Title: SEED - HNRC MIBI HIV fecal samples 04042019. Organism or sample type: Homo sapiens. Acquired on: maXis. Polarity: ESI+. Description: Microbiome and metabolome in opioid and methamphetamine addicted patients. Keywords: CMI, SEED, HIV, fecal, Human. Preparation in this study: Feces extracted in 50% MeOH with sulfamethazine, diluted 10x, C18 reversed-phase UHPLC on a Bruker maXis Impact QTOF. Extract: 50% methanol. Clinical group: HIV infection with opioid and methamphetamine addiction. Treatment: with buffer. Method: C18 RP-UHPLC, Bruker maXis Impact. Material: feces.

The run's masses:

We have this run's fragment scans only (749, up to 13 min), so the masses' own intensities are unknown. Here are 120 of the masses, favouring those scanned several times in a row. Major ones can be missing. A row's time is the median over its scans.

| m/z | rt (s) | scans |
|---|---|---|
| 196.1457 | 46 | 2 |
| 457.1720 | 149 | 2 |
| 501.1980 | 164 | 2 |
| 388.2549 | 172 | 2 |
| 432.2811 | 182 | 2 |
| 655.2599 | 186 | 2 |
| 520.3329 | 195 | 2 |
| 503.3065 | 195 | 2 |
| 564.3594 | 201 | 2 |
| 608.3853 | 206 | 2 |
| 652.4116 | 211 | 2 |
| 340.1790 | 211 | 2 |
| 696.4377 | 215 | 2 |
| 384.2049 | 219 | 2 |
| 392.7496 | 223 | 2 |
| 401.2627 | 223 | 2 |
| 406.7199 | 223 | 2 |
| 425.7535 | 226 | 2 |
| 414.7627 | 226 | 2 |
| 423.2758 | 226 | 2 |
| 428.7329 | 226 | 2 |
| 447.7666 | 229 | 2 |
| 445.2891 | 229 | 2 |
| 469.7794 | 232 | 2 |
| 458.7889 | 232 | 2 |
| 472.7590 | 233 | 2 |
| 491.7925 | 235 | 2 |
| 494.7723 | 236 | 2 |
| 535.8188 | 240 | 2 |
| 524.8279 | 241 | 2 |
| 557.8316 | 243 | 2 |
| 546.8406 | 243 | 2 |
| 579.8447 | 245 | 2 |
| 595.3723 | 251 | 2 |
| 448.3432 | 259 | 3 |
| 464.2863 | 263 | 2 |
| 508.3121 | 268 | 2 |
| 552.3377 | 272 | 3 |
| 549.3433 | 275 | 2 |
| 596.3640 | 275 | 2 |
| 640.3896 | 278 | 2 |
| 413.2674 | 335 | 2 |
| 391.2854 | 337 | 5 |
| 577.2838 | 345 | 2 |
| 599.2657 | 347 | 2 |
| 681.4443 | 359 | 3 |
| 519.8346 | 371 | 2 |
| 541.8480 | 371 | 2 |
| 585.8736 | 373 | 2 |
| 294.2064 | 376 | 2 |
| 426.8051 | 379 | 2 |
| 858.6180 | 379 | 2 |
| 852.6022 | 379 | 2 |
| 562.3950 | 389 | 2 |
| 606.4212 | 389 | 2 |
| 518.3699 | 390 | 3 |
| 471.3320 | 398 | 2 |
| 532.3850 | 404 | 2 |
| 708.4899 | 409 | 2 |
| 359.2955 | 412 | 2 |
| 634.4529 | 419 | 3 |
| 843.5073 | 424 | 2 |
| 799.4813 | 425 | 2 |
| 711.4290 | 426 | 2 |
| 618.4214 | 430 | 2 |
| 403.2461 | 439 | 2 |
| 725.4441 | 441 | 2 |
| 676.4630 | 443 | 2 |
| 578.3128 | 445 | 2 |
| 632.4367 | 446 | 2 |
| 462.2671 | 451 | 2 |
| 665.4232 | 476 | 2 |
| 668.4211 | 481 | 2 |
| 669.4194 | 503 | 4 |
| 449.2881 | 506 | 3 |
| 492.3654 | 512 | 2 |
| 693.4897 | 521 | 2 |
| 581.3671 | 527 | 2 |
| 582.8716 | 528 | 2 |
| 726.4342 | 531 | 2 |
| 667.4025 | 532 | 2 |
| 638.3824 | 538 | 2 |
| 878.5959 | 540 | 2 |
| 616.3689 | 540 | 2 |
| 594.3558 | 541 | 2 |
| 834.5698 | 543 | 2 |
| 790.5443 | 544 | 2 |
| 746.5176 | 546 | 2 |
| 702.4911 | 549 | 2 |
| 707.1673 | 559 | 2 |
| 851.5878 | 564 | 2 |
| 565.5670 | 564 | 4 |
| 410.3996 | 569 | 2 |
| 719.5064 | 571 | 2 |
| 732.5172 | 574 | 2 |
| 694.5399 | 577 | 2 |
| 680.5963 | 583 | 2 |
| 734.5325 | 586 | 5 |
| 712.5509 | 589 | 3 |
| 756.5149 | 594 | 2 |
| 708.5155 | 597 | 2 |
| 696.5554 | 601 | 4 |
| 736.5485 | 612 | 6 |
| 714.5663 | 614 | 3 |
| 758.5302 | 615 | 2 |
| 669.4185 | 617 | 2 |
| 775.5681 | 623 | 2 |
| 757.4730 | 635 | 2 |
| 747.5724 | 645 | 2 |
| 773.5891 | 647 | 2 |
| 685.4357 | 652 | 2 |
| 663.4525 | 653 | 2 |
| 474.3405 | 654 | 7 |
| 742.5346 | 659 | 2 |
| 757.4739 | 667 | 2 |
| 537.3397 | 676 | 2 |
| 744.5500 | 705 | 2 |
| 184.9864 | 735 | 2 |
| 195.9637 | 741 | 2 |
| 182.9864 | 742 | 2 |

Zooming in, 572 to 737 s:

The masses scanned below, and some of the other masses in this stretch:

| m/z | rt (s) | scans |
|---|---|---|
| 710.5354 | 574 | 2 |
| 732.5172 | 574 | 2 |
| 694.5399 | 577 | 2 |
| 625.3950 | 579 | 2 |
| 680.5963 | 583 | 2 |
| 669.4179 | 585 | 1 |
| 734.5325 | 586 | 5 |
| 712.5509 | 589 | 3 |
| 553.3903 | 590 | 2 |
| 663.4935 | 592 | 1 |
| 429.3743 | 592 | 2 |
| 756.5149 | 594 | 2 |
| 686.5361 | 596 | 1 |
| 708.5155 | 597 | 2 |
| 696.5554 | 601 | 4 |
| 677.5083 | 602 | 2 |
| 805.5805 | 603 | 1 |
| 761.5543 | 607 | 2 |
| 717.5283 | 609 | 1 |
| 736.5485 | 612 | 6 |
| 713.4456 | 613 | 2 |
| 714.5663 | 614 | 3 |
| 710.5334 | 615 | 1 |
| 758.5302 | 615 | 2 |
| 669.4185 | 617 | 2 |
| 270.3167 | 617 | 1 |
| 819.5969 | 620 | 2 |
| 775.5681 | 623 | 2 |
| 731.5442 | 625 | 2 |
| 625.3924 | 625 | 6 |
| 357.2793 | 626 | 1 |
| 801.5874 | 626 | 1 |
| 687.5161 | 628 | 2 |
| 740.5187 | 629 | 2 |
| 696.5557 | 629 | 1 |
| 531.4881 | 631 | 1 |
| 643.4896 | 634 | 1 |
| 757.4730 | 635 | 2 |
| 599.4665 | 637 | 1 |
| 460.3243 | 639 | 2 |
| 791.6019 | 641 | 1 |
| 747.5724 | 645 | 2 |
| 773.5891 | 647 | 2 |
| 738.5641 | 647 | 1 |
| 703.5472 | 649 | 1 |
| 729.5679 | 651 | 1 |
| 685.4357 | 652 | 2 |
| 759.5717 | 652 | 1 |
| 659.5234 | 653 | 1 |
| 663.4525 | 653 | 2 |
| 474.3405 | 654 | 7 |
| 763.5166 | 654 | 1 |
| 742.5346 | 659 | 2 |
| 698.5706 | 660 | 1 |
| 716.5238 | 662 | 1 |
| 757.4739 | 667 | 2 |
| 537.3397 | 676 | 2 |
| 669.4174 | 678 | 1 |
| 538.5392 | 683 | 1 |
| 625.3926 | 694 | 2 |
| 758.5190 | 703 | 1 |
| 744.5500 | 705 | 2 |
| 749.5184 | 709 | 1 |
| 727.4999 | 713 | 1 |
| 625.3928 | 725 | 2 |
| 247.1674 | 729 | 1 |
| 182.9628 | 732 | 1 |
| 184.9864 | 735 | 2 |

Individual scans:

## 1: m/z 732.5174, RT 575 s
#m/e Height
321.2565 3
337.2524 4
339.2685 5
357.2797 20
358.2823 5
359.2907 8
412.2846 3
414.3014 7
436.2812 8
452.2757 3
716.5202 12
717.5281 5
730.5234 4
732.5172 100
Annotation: C44H71NNaO6+; most likely C44H71NO6 as [M+Na]+. No structure assigned. Class: Steroids and steroid derivatives. Another ion of the same compound would help confirm this.

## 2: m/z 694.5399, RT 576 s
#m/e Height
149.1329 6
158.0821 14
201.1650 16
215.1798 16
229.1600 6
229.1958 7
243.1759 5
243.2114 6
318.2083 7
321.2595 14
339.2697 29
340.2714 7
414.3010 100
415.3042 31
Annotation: [M+H-H2O]+ of C44H73NO6; a weak lead is CCCCCC=CCC=CCCCCCCCC(=O)OC1CCC2(C)C(CCC3C2CC(O)C2(C)C(C(C)CCC(=O)NCC(=O)O)CCC32)C1 or something close to it.
Peak assignments:
149.1329 = C11H17+
158.0821 = C7H12NO3+
201.1650 = C15H21+
215.1798 = C16H23+
229.1600 = C16H21O+
229.1958 = C17H25+
243.1759 = C17H23O+
243.2114 = C18H27+
318.2083 = C19H28NO3+
321.2595 = C24H33+
339.2697 = C24H35O+
414.3010 = C26H40NO3+

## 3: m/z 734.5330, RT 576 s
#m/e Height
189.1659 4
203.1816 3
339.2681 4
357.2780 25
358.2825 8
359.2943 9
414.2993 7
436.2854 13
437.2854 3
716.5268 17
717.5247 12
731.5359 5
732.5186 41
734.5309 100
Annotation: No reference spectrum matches. Formula: undetermined. Neutral losses: H2O to 716.5268.

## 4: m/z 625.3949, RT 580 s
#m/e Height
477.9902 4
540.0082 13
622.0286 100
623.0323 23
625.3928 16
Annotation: Ion formula probably C34H57O10+. This spectrum alone may not be enough to confirm it. Some main peaks are unassigned, so the spectrum may be mixed.

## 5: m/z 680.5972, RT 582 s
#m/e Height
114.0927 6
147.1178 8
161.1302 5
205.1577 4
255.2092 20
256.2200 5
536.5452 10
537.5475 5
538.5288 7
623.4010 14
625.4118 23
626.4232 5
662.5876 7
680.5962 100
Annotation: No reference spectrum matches. Formula: undetermined. Neutral losses: H2O to 662.5876. Low-mass fragments fit 147.1178 C11H15+, 114.0927 C6H12NO+.

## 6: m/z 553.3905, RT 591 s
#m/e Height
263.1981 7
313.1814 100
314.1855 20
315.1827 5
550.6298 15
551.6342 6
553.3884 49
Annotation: C30H58NaO5S+; most likely C30H58O5S as [M+Na]+. No structure assigned.
Peak assignments:
263.1981 = C15H28NaO2+
313.1814 = C15H30NaO3S+
553.3884 = precursor
Structure candidates for C30H58O5S [M+Na]+, most likely first:
Didodecyl 3,3'-sulphinylbispropionate, CCCCCCCCCCCCOC(=O)CC[S+]([O-])CCC(=O)OCCCCCCCCCCCC 37%
none of these 63%

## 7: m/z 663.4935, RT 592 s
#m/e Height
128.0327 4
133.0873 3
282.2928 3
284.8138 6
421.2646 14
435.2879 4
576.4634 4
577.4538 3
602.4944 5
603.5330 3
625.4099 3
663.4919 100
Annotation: Ion formula C36H68N2NaO7+; adduct and structure open. This scan alone may not settle the call.

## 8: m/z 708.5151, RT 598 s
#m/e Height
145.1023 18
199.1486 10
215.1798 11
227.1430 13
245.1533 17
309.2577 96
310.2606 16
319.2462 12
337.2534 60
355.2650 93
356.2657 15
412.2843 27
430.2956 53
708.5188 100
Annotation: C42H71NNaO6+; most likely C42H71NO6 as [M+Na]+. No structure assigned. Class: Steroids and steroid derivatives. Another ion of the same compound would help confirm this.
Peak assignments:
145.1023 = C11H13+
199.1486 = C15H19+
319.2462 = C24H31+
708.5188 = precursor

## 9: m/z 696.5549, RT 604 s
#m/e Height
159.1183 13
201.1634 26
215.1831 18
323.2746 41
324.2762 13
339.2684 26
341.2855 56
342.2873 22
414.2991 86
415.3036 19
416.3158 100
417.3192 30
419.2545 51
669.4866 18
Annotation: [M+H]+ of C44H73NO5; a weak lead is CCCCCC=CCC=CCCCCCCCC(=O)OC1CCC2(C)C(CCC3C2CCC2(C)C(C(C)CCC(=O)NCC(=O)O)CCC32)C1 or something close to it. Class: Steroids and steroid derivatives.
Peak assignments:
159.1183 = C12H15+
323.2746 = C24H35+
339.2684 = C24H35O+
341.2855 = C24H37O+
416.3158 = C26H42NO3+
Structure candidates for C44H73NO5 [M+H]+, most likely first:
CCCCCC=CCC=CCCCCCCCC(=O)OC1CCC2(C)C(CCC3C2CCC2(C)C(C(C)CCC(=O)NCC(=O)O)CCC32)C1 34%
CCCCCC=CCC=CCCCCCCCC(=O)OC1CC2C(CCC3CCCCC32C)C2CCC(C(C)CCC(=O)NCC(=O)O)C12C (in silico) 5%
none of these 61%

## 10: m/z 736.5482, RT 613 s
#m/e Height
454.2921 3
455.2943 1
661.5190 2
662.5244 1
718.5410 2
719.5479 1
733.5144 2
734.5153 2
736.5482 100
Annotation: C44H75NNaO6+; most likely C44H75NO6 as [M+Na]+. No structure assigned. Class: Steroids and steroid derivatives.
Peak assignments:
454.2921 = C26H41NNaO4+
661.5190 = C42H70NaO4+ loss of C2H5NO2
718.5410 = C44H73NNaO5+ loss of H2O
719.5479 = C44H74NNaO5+•
736.5482 = precursor
Structure candidates for C44H75NO6 [M+Na]+, most likely first:
CCCCCCCCC=CCCCCCCCC(=O)OC1CCC2(C)C(CCC3C2CC(O)C2(C)C(C(C)CCC(=O)NCC(=O)O)CCC32)C1 (in silico) 7%
CCCCCCCCC=CCCCCCCCC(=O)OC1CCC2(C)C(C1)CC(O)C1C2CCC2(C)C(C(C)CCC(=O)NCC(=O)O)CCC12 (in silico) 5%
CCCCCCCCC=CCCCCCCCC(=O)OC1CC2CC(O)CCC2(C)C2CCC3(C)C(C(C)CCC(=O)NCC(=O)O)CCC3C12 (in silico) 3%
none of these 85%

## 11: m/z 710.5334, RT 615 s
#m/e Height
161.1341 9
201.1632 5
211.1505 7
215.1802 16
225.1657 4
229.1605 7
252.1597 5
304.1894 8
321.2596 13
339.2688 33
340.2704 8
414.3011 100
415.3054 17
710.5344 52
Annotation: Ion formula probably C44H72NO6+. This scan alone may not settle the call.
Peak assignments:
161.1341 = C12H17+
211.1505 = C16H19+
215.1802 = C16H23+
225.1657 = C17H21+
229.1605 = C16H21O+
252.1597 = C14H22NO3+
321.2596 = C24H33+
339.2688 = C24H35O+
414.3011 = C26H40NO3+
710.5344 = precursor
Structure candidates for C44H71NO6 [M+H]+, most likely first:
CCC=CCC=CCC=CCCCCCCCC(=O)OC1CCC2(C)C(CCC3C2CC(O)C2(C)C(C(C)CCC(=O)NCC(=O)O)CCC32)C1 30%
none of these 70%

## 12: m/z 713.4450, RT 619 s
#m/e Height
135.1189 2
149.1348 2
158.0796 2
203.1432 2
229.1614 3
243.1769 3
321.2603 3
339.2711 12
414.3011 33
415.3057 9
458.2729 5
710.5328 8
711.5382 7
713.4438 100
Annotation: Ion formula probably C36H66NaO12+. Another ion of the same compound would help confirm this.
Peak assignments:
229.1614 = C16H21O+
243.1769 = C17H23O+
321.2603 = C24H33+
339.2711 = C24H35O+
713.4438 = precursor

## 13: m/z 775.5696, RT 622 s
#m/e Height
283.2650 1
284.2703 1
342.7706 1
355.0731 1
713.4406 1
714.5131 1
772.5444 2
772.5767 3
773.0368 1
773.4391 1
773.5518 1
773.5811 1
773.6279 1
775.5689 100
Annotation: Ion formula probably C44H80NaO9+. Another ion of the same compound would help confirm this.

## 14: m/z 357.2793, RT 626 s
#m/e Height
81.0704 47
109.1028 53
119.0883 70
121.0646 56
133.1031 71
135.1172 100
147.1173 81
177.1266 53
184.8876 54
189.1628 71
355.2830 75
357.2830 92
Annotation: Ion formula probably C24H37O2+.

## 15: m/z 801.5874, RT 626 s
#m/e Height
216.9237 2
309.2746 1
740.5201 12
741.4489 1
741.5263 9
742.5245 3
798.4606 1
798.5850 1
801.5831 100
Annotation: Ion formula probably C46H82NaO9+. Another ion of the same compound would help confirm this.

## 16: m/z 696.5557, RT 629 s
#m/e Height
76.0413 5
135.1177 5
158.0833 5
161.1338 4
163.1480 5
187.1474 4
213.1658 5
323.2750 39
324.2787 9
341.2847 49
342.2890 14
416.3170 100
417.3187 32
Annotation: Likely CCCCCC=CCC=CCCCCCCCC(=O)OC1CCC2(C)C(CCC3C2CCC2(C)C(C(C)CCC(=O)NCC(=O)O)CCC32)C1 or a close isomer (C44H73NO5, [M+H]+). Class: Steroids and steroid derivatives.
Peak assignments:
135.1177 = C10H15+
158.0833 = C7H12NO3+
161.1338 = C12H17+
163.1480 = C12H19+
213.1658 = C16H21+
323.2750 = C24H35+
341.2847 = C24H37O+
416.3170 = C26H42NO3+

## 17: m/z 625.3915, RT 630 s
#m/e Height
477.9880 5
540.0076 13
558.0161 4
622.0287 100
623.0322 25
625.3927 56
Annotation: Ion formula C32H58NaO10+; adduct and structure open. Another ion of the same compound would help confirm this. Some main peaks are unassigned, so the spectrum may be mixed.

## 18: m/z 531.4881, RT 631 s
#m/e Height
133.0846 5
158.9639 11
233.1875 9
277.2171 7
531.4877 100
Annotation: Ion formula C32H64N2NaO2+; adduct and structure open. Another ion of the same compound would help confirm this.

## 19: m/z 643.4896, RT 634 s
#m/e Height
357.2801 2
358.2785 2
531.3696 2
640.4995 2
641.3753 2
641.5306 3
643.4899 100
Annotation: Ion formula probably C38H68NaO6+. This scan alone may not settle the call.

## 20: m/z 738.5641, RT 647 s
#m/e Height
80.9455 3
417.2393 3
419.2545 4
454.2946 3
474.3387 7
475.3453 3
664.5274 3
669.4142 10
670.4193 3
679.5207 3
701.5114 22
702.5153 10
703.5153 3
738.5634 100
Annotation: Ion formula probably C44H77NNaO6+. Another ion of the same compound would help confirm this.

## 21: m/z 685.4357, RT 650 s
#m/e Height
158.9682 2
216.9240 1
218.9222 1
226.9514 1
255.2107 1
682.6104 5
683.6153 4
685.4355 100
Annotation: Ion formula C42H63NaO4P+; adduct and structure open. Another ion of the same compound would help confirm this.

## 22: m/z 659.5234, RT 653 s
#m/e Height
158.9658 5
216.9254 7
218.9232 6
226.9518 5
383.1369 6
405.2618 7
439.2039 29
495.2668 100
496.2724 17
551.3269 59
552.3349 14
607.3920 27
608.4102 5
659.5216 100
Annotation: Ion formula probably C39H72NaO6+. This spectrum alone may not be enough to confirm it. Some main peaks are unassigned, so the spectrum may be mixed.

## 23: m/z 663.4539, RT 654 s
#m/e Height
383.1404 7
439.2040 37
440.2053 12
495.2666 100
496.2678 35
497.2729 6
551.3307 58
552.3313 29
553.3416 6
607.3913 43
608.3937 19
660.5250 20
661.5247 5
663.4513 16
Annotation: C42H63O4P, seen as [M+H]+. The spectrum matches Tris(2,4-di-tert-butylphenyl)phosphate, C(C)(C)(C)c1cc(C(C)(C)C)ccc1OP(=O)(Oc1ccc(C(C)(C)C)cc1C(C)(C)C)Oc1ccc(C(C)(C)C)cc1C(C)(C)C (MSI level 2). Belongs to Organic acids and derivatives > Organic phosphoric acids and derivatives.
Peak assignments:
383.1404 = C22H24O4P+
439.2040 = C26H32O4P+
495.2666 = C30H40O4P+
551.3307 = C34H48O4P+
607.3913 = C38H56O4P+ loss of C4H8
663.4513 = precursor

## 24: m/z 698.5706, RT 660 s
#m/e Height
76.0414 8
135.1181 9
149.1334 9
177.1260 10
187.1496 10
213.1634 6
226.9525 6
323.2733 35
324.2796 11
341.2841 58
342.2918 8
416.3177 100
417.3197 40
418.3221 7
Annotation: [M+H]+ of C44H75NO5; a weak lead is CCCCCCCCC=CCCCCCCCC(=O)OC1CCC2(C)C(CCC3C2CCC2(C)C(C(C)CCC(=O)NCC(=O)O)CCC32)C1 or something close to it. Class: Steroids and steroid derivatives.
Peak assignments:
135.1181 = C10H15+
149.1334 = C11H17+
187.1496 = C14H19+
323.2733 = C24H35+
341.2841 = C24H37O+
416.3177 = C26H42NO3+

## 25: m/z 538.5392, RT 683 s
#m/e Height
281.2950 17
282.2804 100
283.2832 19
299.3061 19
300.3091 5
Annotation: C34H69N2O2+; most likely C34H68N2O2 as [M+H]+. No structure assigned. What was isolated is the M+1 isotope of that ion.

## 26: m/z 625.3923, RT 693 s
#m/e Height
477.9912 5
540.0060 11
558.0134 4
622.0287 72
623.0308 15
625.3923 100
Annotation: Ion formula C32H58NaO10+; adduct and structure open. Another ion of the same compound would help confirm this.

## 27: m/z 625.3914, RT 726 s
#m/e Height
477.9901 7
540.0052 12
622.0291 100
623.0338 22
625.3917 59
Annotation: Ion formula C32H58NaO10+; adduct and structure open. Another ion of the same compound would help confirm this. Some main peaks are unassigned, so the spectrum may be mixed.

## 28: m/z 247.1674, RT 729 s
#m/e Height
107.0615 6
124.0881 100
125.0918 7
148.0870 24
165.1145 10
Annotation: Ion formula probably C12H19N6+.
Peak assignments:
107.0615 = C6H7N2+
124.0881 = C6H10N3+
148.0870 = C8H10N3+ loss of C4H9N3
165.1145 = C8H13N4+ loss of C4H6N2

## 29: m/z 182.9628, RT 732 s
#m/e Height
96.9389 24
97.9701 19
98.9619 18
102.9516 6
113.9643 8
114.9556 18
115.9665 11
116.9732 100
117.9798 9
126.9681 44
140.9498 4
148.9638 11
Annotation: Reads as inorganic or metal-containing ion.

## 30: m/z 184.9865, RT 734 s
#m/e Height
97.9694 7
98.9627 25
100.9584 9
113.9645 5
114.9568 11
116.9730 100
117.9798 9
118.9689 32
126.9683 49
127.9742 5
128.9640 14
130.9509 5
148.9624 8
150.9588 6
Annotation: Reads as inorganic or metal-containing ion.

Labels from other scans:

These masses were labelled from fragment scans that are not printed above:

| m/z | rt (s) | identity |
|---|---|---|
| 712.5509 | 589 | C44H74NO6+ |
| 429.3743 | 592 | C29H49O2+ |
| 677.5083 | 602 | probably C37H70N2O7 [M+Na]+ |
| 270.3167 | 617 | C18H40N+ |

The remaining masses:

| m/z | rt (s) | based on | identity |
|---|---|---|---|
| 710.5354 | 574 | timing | probably [M+H]+ of the molecule that gives 732.5172 (C44H71NO6) |
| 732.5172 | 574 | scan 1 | probably C44H71NO6 [M+Na]+ |
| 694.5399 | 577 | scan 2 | tentatively CCCCCC=CCC=CCCCCCCCC(=O)OC1CCC2(C)C(CCC3C2CC(O)C2(C)C(C(C)CCC(=O)NCC(=O)O)CCC32)C1 or an isomer, C44H73NO6 [M+H-H2O]+ |
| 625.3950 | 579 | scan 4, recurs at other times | tentatively C34H57O10+ (the spectrum may be mixed) (perhaps background, or a peak's tail) |
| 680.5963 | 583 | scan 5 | not assigned |
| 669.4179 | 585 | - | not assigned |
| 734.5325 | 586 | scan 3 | not assigned |
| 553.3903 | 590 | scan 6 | probably C30H58O5S [M+Na]+ |
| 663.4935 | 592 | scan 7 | probably C36H68N2NaO7+ |
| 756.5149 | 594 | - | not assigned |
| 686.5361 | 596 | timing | probably [M+H]+ of the molecule that gives 708.5155 (C42H71NO6) |
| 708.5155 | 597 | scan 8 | probably C42H71NO6 [M+Na]+ |
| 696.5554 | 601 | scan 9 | tentatively CCCCCC=CCC=CCCCCCCCC(=O)OC1CCC2(C)C(CCC3C2CCC2(C)C(C(C)CCC(=O)NCC(=O)O)CCC32)C1 or an isomer, C44H73NO5 [M+H]+ |
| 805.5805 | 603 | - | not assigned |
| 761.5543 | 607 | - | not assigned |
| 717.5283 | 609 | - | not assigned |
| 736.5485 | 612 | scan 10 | probably C44H75NO6 [M+Na]+ |
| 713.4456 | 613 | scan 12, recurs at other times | tentatively C36H66NaO12+ (perhaps background, or a peak's tail) |
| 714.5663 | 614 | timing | probably [M+H]+ of the molecule that gives 736.5485 (C44H75NO6) |
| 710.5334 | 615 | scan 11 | tentatively C44H72NO6+ |
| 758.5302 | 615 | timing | probably [M+2Na-H]+ of the molecule that gives 736.5485 (C44H75NO6) |
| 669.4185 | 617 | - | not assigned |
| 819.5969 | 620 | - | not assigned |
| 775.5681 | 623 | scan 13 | tentatively C44H80NaO9+ |
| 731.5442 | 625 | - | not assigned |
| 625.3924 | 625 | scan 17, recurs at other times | probably C32H58NaO10+ (the spectrum may be mixed) (perhaps background, or a peak's tail) |
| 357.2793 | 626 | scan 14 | tentatively C24H37O2+ |
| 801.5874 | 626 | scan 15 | tentatively C46H82NaO9+ |
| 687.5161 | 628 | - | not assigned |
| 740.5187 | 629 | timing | probably [M+2Na-H]+ of the molecule that gives 696.5557 (C44H73NO5) |
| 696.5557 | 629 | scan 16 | likely CCCCCC=CCC=CCCCCCCCC(=O)OC1CCC2(C)C(CCC3C2CCC2(C)C(C(C)CCC(=O)NCC(=O)O)CCC32)C1 or an isomer, C44H73NO5 [M+H]+ |
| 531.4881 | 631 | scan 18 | probably C32H64N2NaO2+ |
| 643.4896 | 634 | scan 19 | tentatively C38H68NaO6+ |
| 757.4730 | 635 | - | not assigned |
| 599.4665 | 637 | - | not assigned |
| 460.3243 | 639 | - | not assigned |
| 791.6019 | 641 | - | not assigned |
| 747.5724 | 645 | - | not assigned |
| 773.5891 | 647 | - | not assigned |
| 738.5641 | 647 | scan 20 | tentatively C44H77NNaO6+ |
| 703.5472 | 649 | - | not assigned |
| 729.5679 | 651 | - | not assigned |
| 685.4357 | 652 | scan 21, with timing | probably [M+Na]+ of the molecule that gives 663.4525 (putatively Tris(2,4-di-tert-butylphenyl)phosphate), usually a lab contaminant |
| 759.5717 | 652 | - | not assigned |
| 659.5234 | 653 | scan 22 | tentatively C39H72NaO6+ (the spectrum may be mixed) |
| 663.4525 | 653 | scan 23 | putatively Tris(2,4-di-tert-butylphenyl)phosphate, C42H63O4P [M+H]+, usually a lab contaminant |
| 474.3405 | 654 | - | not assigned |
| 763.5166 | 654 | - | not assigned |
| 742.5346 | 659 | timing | probably [M+2Na-H]+ of the molecule that gives 698.5706 (C44H75NO5) |
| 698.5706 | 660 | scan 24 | tentatively CCCCCCCCC=CCCCCCCCC(=O)OC1CCC2(C)C(CCC3C2CCC2(C)C(C(C)CCC(=O)NCC(=O)O)CCC32)C1 or an isomer, C44H75NO5 [M+H]+ |
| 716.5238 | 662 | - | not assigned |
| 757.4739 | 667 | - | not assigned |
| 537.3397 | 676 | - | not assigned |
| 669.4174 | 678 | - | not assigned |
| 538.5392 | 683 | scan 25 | perhaps an isotope peak of C34H69N2O2+ |
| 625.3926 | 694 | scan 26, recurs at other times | probably C32H58NaO10+ (perhaps background, or a peak's tail) |
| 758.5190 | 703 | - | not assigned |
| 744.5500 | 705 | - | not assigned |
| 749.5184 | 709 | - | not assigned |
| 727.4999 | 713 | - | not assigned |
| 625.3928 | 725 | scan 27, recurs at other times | probably C32H58NaO10+ (the spectrum may be mixed) (perhaps background, or a peak's tail) |
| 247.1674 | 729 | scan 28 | tentatively C12H19N6+ |
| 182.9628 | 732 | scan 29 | probably an inorganic or metal-containing ion |
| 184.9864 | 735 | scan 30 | probably an inorganic or metal-containing ion |

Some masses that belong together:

- At 574 s, 2 masses probably come from one molecule, C44H71NO6: 732.5172 [M+Na]+ and 710.5354 [M+H]+.
- At 597 s, 2 masses probably come from one molecule, C42H71NO6: 708.5155 [M+Na]+ and 686.5361 [M+H]+.
- At 612 s, 3 masses probably come from one molecule, C44H75NO6: 736.5485 [M+Na]+, 714.5663 [M+H]+ and 758.5302 [M+2Na-H]+.
- At 629 s, 2 masses probably come from one molecule, likely CCCCCC=CCC=CCCCCCCCC(=O)OC1CCC2(C)C(CCC3C2CCC2(C)C(C(C)CCC(=O)NCC(=O)O)CCC32)C1 or an isomer (C44H73NO5): 696.5557 [M+H]+ and 740.5187 [M+2Na-H]+.
- At 653 s, 2 masses probably come from one molecule, putatively Tris(2,4-di-tert-butylphenyl)phosphate (C42H63O4P), usually a lab contaminant: 663.4525 [M+H]+ and 685.4357 [M+Na]+.
- At 660 s, 2 masses probably come from one molecule, tentatively CCCCCCCCC=CCCCCCCCC(=O)OC1CCC2(C)C(CCC3C2CCC2(C)C(C(C)CCC(=O)NCC(=O)O)CCC32)C1 or an isomer (C44H75NO5): 698.5706 [M+H]+ and 742.5346 [M+2Na-H]+.